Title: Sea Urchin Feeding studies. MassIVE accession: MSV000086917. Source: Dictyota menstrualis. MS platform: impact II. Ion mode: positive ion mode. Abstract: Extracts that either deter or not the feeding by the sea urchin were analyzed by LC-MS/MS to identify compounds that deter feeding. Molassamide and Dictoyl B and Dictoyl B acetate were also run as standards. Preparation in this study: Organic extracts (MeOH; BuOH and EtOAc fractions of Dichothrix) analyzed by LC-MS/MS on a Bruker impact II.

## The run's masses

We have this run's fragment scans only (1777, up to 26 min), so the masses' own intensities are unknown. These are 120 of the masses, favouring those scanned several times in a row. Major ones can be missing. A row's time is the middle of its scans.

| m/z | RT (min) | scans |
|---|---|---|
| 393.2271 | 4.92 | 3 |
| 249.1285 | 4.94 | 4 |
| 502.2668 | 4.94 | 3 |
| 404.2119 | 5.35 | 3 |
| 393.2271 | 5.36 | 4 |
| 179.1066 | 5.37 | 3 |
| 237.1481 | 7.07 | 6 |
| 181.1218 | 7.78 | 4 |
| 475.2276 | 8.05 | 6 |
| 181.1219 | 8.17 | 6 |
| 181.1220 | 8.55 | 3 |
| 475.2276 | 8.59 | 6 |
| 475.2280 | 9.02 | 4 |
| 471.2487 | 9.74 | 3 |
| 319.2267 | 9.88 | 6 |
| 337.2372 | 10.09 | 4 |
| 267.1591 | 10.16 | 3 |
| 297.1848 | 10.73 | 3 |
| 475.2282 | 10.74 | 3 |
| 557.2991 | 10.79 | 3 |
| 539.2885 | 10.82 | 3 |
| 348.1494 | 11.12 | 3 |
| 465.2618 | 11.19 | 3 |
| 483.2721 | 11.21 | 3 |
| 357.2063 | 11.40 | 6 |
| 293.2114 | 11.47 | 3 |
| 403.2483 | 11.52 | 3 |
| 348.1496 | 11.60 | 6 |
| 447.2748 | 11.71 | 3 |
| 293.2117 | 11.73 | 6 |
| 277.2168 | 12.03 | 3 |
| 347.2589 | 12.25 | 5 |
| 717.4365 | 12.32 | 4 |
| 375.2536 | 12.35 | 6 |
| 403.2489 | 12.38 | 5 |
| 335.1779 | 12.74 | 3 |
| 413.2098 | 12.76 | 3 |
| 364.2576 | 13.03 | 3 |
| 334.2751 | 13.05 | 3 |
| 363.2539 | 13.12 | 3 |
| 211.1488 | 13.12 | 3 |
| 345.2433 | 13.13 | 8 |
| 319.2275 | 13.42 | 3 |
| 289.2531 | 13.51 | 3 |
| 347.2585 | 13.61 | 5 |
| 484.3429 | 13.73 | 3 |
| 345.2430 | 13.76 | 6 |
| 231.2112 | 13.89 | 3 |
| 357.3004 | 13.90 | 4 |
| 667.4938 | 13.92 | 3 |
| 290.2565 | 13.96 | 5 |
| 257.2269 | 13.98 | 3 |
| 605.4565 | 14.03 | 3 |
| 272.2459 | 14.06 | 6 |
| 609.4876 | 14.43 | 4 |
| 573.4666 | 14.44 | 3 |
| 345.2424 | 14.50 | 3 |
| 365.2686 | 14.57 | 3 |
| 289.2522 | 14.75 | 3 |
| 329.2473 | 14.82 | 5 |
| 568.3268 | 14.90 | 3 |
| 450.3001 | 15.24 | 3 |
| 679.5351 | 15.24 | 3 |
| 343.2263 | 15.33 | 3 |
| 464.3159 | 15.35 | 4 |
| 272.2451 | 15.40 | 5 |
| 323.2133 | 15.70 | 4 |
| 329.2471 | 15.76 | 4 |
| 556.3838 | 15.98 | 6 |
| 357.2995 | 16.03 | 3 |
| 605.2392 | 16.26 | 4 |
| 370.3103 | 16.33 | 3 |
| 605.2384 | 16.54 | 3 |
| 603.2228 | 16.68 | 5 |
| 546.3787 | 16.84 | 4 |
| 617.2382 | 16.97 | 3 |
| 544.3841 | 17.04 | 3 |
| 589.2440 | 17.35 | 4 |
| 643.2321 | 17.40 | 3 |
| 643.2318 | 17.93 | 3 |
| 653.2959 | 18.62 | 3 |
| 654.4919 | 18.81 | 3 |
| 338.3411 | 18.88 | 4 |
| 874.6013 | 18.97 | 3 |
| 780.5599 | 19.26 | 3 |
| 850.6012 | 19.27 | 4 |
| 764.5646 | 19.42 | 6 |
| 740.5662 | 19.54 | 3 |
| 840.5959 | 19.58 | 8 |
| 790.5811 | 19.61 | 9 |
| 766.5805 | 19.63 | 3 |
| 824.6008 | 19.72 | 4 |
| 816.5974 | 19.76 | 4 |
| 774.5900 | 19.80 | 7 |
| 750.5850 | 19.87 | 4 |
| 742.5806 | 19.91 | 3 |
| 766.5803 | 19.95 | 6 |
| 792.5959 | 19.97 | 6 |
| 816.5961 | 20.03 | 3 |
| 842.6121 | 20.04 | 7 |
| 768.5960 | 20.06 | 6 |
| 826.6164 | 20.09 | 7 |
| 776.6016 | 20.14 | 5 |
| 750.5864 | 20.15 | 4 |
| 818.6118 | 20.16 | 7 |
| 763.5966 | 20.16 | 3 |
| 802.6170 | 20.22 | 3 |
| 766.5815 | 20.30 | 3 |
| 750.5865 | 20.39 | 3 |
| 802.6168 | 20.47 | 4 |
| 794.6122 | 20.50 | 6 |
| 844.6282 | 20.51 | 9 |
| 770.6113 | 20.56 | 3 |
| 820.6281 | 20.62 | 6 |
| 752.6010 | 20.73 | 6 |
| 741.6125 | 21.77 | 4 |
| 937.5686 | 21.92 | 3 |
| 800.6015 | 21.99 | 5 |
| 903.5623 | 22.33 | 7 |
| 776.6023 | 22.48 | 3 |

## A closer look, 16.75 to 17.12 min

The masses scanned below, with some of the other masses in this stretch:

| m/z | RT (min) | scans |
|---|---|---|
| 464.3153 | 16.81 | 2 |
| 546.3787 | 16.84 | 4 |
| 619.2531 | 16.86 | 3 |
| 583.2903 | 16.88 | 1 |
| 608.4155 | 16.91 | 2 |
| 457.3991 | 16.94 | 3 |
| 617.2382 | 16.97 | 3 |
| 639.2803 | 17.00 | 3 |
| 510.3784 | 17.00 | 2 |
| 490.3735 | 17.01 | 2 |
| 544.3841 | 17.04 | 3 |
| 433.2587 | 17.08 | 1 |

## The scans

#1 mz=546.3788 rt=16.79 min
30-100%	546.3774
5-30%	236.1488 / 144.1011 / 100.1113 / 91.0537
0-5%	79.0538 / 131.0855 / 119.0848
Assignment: lyso-DGTS or lyso-DGTA betaine lipid; LDGTS 22:6; C32H51NO6; [M+H]+.
Peak assignments: 79.0538: C6H7+ | 91.0537: C7H7+ | 100.1113: C6H14N+ | 119.0848: C9H11+ | 144.1011: C7H14NO2+ | 236.1488: C10H22NO5+ | 546.3774: precursor

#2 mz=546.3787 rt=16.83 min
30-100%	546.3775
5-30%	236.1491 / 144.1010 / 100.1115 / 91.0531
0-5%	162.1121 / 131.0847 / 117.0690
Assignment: lyso-DGTS or lyso-DGTA betaine lipid; LDGTS 22:6; C32H51NO6; [M+H]+.
Peak assignments: 91.0531: C7H7+ | 100.1115: C6H14N+ | 117.0690: C9H9+ | 144.1010: C7H14NO2+ | 162.1121: C7H16NO3+ | 236.1491: C10H22NO5+ | 546.3775: precursor

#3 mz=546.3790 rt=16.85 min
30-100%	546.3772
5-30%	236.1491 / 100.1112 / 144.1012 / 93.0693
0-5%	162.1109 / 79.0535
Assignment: [M+H]+ of LDGTS 22:6, C32H51NO6 (rule-based lipid annotation).
Peak assignments: 79.0535: C6H7+ | 93.0693: C7H9+ | 100.1112: C6H14N+ | 144.1012: C7H14NO2+ | 236.1491: C10H22NO5+ | 546.3772: precursor

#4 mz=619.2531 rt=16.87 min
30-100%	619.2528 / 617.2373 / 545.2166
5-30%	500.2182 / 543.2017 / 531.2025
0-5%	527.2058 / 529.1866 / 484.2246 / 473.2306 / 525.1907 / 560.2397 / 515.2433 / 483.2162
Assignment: C36H35N4O6+; most likely C36H34N4O6 as [M+H]+. No structure assigned. Class: Tetrapyrroles and derivatives.
Peak assignments: 500.2182: C29H30N3O5+ | 525.1907: C33H25N4O3+ | 527.2058: C33H27N4O3+ | 529.1866: C32H25N4O4+ | 531.2025: C32H27N4O4+ | 543.2017: C33H27N4O4+ | 545.2166: C33H29N4O4+ | 619.2528: precursor

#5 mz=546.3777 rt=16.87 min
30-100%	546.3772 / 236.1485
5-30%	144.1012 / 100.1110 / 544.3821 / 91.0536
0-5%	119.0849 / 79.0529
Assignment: [M+H]+ of LDGTS 22:6, C32H51NO6 (rule-based lipid annotation).
Peak assignments: 91.0536: C7H7+ | 100.1110: C6H14N+ | 119.0849: C9H11+ | 144.1012: C7H14NO2+ | 236.1485: C10H22NO5+ | 546.3772: precursor

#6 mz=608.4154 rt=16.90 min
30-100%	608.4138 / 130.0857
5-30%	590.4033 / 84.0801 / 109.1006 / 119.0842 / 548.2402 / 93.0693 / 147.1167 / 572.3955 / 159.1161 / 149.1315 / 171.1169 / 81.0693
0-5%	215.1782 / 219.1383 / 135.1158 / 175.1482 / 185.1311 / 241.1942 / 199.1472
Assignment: Best ion formula, uncertain: C34H58NO8+.
Peak assignments: 81.0693: C6H9+ | 84.0801: C5H10N+ | 93.0693: C7H9+ | 109.1006: C8H13+ | 130.0857: C6H12NO2+ | 135.1158: C10H15+ | 149.1315: C11H17+ | 175.1482: C13H19+ | 215.1782: C16H23+ | 219.1383: C14H19O2+ | 572.3955: C34H54NO6+ | 590.4033: C34H56NO7+ | 608.4138: precursor

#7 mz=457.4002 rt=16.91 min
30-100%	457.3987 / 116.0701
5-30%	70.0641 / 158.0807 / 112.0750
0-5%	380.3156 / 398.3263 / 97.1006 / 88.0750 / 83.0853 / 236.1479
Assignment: Neutral losses: C3H9N to 398.3263. Small ions: 158.0807 C7H12NO3+, 116.0701 C5H10NO2+, 97.1006 C7H13+, 88.0750 C4H10NO+, 83.0853 C6H11+. Formula: undetermined. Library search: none.

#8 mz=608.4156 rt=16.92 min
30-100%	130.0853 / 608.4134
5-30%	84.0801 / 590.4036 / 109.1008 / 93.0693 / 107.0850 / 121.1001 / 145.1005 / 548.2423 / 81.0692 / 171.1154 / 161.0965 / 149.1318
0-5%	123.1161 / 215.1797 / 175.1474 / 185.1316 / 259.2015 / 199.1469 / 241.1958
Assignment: Best ion formula, uncertain: C34H58NO8+.
Peak assignments: 81.0692: C6H9+ | 84.0801: C5H10N+ | 93.0693: C7H9+ | 107.0850: C8H11+ | 109.1008: C8H13+ | 123.1161: C9H15+ | 130.0853: C6H12NO2+ | 149.1318: C11H17+ | 161.0965: C11H13O+ | 215.1797: C16H23+ | 590.4036: C34H56NO7+ | 608.4134: precursor

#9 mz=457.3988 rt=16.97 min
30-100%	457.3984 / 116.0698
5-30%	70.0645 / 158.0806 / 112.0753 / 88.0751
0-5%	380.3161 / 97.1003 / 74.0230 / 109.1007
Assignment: Candidate ion formulas, none certain: C26H53N2O4+ 0.72. If right, neutral C26H52N2O4, [M+H]+. Under C26H53N2O4+: assigned ions: 380.3161 C23H42NO3+, 158.0806 C7H12NO3+, 116.0698 C5H10NO2+, 112.0753 C6H10NO+, 109.1007 C8H13+, 97.1003 C7H13+, 88.0751 C4H10NO+, 74.0230 C2H4NO2+, 70.0645 C4H8N+. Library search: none.

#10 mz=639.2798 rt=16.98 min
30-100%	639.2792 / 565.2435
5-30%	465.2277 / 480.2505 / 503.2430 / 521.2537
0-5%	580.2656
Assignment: Best ion formula, uncertain: C36H39N4O7+.
Peak assignments: 565.2435: C33H33N4O5+ | 639.2792: precursor

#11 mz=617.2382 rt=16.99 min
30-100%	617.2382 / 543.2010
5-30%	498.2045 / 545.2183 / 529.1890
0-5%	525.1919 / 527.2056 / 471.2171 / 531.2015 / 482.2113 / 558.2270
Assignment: C36H33N4O6+; most likely C36H32N4O6 as [M+H]+. No structure assigned. Class: Tetrapyrroles and derivatives.
Peak assignments: 482.2113: C34H28NO2+ | 498.2045: C34H28NO3+ | 525.1919: C33H25N4O3+ | 527.2056: C33H27N4O3+ | 529.1890: C34H27NO5+• | 531.2015: C32H27N4O4+ | 543.2010: C33H27N4O4+ | 545.2183: C33H29N4O4+ | 617.2382: precursor
Candidates for C36H32N4O6 [M+H]+, with the chance of each: C=CC1=C(C)C2=CC3=NC(=CC4=NC(=CC5=NC(=CC1=N2)C(C)=C5CCC(=O)O)C(CCC(=O)O)=C4C)C(C)=C3C=CC(=O)C=O (in silico), p=0.09 | C=CC1=C(C)C2=NC1=CC1=NC(=CC3=NC4=C(C5=NC(=C2)C(C)=C5C=CC(=O)OC)C(O)(C(=O)OC)C(=O)C4=C3C)C(CC)=C1C (in silico), p=0.03 | other, p=0.88

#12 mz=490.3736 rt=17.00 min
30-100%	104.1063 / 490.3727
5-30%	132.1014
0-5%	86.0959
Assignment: [M+H]+ of C26H51NO7; a weak lead is LDGCC 16:0, CCCCCCCCCCCCCCCC(=O)OCC(O)COC(OCC[N+](C)(C)C)C(=O)[O-] or something close to it.
Peak assignments: 104.1063: C5H14NO+ | 132.1014: C6H14NO2+ | 490.3727: precursor
Candidates for C26H51NO7 [M+H]+, with the chance of each: LDGCC 16:0, CCCCCCCCCCCCCCCC(=O)OCC(O)COC(OCC[N+](C)(C)C)C(=O)[O-], p=0.42 | other, p=0.58

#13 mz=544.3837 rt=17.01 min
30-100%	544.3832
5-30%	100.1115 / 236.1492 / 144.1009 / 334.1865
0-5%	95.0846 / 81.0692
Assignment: Candidate ion formulas, none certain: C29H54NO8+ 0.79. Under C29H54NO8+: assigned product ions: 334.1865 C15H28NO7+, 236.1492 C10H22NO5+, 144.1009 C7H14NO2+, 100.1115 C6H14N+, 95.0846 C7H11+, 81.0692 C6H9+. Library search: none.

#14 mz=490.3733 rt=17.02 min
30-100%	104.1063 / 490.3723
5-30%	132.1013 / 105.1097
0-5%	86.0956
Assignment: [M+H]+ of C26H51NO7; a weak lead is LDGCC 16:0, CCCCCCCCCCCCCCCC(=O)OCC(O)COC(OCC[N+](C)(C)C)C(=O)[O-] or something close to it.
Peak assignments: 104.1063: C5H14NO+ | 132.1013: C6H14NO2+ | 490.3723: precursor
Candidates for C26H51NO7 [M+H]+, with the chance of each: LDGCC 16:0, CCCCCCCCCCCCCCCC(=O)OCC(O)COC(OCC[N+](C)(C)C)C(=O)[O-], p=0.42 | other, p=0.58

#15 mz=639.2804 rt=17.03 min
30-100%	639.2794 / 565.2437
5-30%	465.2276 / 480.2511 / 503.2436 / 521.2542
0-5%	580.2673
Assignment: Best ion formula, uncertain: C36H39N4O7+.
Peak assignments: 480.2511: C32H34NO3+ | 565.2437: C33H33N4O5+ | 639.2794: precursor

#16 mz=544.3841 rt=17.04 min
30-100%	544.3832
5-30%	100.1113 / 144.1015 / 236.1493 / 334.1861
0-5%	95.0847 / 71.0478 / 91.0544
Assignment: Candidate ion formulas, none certain: C29H54NO8+ 0.79. Under C29H54NO8+: fragments: 334.1861 C15H28NO7+, 236.1493 C10H22NO5+, 144.1015 C7H14NO2+, 100.1113 C6H14N+, 95.0847 C7H11+, 91.0544 C7H7+. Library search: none.

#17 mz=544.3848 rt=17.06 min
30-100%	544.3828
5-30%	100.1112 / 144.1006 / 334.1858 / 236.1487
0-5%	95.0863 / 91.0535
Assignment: Small ions: 100.1112 C6H14N+, 91.0535 C7H7+. Possible markers: 91.0535 (benzyl or tropylium). Formula: undetermined. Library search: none.

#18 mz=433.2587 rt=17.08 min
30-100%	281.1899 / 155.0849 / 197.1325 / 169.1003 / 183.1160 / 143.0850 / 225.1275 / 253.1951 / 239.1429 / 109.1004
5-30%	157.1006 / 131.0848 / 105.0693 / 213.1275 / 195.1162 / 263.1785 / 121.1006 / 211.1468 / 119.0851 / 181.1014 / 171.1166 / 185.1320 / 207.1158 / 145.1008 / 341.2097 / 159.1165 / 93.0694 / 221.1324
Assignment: Composition C25H37O6+; not identified further.
Peak assignments: 93.0694: C7H9+ | 105.0693: C8H9+ | 109.1004: C8H13+ | 119.0851: C9H11+ | 143.0850: C11H11+ | 155.0849: C12H11+ | 181.1014: C14H13+ | 195.1162: C15H15+ | 197.1325: C15H17+ | 207.1158: C16H15+ | 211.1468: C16H19+ | 213.1275: C15H17O+ | 221.1324: C17H17+ | 225.1275: C16H17O+ | 239.1429: C17H19O+ | 253.1951: C19H25+ | 281.1899: C20H25O+ | 341.2097: C22H29O3+

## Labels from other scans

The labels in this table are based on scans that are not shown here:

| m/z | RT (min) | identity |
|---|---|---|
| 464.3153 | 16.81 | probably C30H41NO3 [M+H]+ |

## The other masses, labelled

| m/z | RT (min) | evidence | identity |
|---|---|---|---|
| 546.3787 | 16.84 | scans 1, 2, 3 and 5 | LDGTS 22:6, C32H51NO6 [M+H]+ |
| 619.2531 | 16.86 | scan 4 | probably C36H34N4O6 [M+H]+ |
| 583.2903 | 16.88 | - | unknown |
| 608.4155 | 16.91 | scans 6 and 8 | tentatively C34H58NO8+ |
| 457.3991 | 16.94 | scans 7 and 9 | unknown |
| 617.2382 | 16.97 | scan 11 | probably C36H32N4O6 [M+H]+ |
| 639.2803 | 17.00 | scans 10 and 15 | tentatively C36H39N4O7+ |
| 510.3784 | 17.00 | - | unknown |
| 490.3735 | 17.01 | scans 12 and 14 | tentatively LDGCC 16:0 or an isomer, C26H51NO7 [M+H]+ |
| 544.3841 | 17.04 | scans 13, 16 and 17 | unknown |
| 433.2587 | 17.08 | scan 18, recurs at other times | C25H37O6+ (perhaps background, or a peak's tail) |